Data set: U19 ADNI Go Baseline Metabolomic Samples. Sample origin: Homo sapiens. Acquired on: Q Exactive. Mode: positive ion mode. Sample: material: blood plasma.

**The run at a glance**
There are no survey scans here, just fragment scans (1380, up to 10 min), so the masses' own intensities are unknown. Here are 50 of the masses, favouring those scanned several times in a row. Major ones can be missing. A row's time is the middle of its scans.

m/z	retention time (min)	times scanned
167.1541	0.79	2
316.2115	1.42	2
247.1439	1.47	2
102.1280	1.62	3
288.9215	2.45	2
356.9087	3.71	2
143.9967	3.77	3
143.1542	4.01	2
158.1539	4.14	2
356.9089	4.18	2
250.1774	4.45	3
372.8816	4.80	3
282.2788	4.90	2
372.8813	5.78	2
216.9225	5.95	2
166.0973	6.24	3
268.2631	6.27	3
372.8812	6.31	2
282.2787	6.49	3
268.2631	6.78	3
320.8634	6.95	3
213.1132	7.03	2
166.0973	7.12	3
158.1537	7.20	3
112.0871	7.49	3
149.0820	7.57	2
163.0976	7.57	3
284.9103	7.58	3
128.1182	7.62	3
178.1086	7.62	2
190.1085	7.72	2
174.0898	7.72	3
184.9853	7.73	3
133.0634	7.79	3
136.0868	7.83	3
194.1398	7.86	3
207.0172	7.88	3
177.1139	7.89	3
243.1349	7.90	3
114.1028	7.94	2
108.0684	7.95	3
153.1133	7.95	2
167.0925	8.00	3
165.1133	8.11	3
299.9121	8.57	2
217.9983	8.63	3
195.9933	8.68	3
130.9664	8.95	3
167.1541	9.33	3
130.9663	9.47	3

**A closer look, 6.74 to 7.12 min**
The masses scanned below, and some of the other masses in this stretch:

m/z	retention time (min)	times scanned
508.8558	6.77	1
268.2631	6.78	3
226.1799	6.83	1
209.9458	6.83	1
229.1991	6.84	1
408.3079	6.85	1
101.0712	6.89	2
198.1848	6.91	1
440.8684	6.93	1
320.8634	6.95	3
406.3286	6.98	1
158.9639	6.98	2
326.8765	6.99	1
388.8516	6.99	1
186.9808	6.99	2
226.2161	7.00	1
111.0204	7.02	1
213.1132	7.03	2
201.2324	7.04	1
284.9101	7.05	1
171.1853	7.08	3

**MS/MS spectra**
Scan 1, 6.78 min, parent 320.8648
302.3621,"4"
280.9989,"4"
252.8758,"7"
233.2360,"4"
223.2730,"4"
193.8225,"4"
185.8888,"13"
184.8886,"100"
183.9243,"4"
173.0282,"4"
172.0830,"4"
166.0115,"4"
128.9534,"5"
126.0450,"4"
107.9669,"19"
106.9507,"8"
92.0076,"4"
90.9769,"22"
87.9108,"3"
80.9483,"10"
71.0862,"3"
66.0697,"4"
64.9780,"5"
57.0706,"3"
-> Likely inorganic or metal-containing ion. (p = 0.80)

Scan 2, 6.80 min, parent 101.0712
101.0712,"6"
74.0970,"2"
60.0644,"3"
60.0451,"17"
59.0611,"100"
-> Ion C4H9N2O+, likely [M+H]+ of C4H8N2O; structure open. (p = 0.82). Likely class: Carboxylic acids and derivatives.
Chance of each structure for C4H8N2O [M+H]+: N-(1-aminoethylidene)acetamide, CC(=O)N=C(C)N 20% | N-(methyliminomethyl)acetamide, CN=CNC(C)=O 5% | something else 75%
Annotated peaks: 59.0611 C2H7N2+ (loss of C2H2O) | 60.0451 C2H6NO+ (loss of C2H3N) | 101.0712 C4H9N2O+ precursor

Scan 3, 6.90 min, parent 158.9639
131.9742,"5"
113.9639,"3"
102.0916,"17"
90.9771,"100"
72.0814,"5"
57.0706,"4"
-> Likely salt cluster ion. (p = 0.80)

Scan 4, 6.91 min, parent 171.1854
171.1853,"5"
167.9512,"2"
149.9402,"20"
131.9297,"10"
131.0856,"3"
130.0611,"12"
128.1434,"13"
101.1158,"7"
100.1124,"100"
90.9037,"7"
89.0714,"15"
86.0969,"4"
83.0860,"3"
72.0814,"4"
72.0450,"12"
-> Ion C10H23N2+, likely [M+H]+ of C10H22N2; structure open. (p = 0.89).
Annotated peaks: 72.0814 C4H10N+ (loss of C6H13N) | 100.1124 C6H14N+ (loss of C4H9N) | 128.1434 C8H18N+ (loss of C2H5N) | 171.1853 C10H23N2+ precursor

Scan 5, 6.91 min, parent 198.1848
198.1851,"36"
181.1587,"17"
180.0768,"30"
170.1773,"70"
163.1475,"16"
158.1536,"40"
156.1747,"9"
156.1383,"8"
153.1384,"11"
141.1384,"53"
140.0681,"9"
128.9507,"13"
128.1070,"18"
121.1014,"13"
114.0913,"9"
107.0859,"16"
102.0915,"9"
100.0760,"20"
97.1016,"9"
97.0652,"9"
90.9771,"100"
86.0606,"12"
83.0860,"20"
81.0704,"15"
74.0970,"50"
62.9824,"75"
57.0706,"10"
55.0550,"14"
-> Best ion formula, uncertain: C12H24NO+. Some main peaks are unassigned, so the spectrum may be mixed.

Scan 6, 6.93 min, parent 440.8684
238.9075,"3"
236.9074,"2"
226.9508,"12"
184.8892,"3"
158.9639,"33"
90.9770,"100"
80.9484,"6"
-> Likely inorganic or metal-containing ion. (p = 0.80)

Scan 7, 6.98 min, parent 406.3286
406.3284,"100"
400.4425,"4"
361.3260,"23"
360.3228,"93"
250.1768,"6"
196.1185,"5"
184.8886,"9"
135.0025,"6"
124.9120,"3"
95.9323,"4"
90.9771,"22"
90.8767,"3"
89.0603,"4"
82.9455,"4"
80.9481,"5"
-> Ion C23H45NNaO3+, likely [M+Na]+ of C23H45NO3; structure open. Another ion of the same compound would help confirm this. (p = 0.89).
Annotated peaks: 250.1768 C13H25NNaO2+ (loss of C10H20O) | 360.3228 C22H43NNaO+ (loss of CH2O2) | 406.3284 C23H45NNaO3+ precursor

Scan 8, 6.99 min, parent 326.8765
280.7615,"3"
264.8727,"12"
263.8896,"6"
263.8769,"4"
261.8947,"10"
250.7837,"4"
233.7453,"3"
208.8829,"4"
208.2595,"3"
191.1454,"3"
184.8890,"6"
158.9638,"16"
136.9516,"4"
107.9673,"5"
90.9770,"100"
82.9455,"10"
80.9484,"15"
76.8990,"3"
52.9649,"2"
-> Likely inorganic or metal-containing ion. (p = 0.80)

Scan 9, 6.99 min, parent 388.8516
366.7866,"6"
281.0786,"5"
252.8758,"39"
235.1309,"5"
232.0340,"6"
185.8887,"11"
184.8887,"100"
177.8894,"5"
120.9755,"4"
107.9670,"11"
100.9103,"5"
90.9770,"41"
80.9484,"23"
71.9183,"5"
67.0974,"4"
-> Likely inorganic or metal-containing ion. (p = 0.80)

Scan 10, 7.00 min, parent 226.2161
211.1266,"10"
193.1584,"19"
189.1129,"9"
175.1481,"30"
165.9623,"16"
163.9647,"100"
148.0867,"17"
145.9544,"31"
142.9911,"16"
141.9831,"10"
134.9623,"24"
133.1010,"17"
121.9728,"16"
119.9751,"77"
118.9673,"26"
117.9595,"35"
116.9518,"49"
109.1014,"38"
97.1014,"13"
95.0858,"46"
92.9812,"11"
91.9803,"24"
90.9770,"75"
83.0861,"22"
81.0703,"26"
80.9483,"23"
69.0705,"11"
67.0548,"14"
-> Ion formula C14H28NO+; adduct and structure open. A better scan would help confirm this. Some main peaks are unassigned, so the spectrum may be mixed.

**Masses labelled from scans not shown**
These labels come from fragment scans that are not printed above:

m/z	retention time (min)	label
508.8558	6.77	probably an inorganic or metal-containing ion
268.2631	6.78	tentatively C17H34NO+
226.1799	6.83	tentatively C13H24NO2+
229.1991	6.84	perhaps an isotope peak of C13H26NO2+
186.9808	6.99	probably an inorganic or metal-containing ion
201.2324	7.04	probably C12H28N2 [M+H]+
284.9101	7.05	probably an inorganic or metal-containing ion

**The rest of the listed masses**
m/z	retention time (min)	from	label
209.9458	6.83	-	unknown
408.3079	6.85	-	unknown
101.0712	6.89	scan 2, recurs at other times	probably C4H8N2O [M+H]+ (perhaps background, or a peak's tail)
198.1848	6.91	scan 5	tentatively C12H24NO+ (the spectrum may be mixed)
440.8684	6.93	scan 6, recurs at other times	probably an inorganic or metal-containing ion (perhaps background, or a peak's tail)
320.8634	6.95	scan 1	probably an inorganic or metal-containing ion
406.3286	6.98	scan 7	probably C23H45NO3 [M+Na]+
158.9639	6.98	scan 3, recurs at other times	probably a salt cluster ion (perhaps background, or a peak's tail)
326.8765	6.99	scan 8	probably an inorganic or metal-containing ion
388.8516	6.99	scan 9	probably an inorganic or metal-containing ion
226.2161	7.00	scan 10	probably C14H28NO+ (the spectrum may be mixed)
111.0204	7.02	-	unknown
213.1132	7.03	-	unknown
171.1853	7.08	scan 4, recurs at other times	probably C10H22N2 [M+H]+ (perhaps background, or a peak's tail)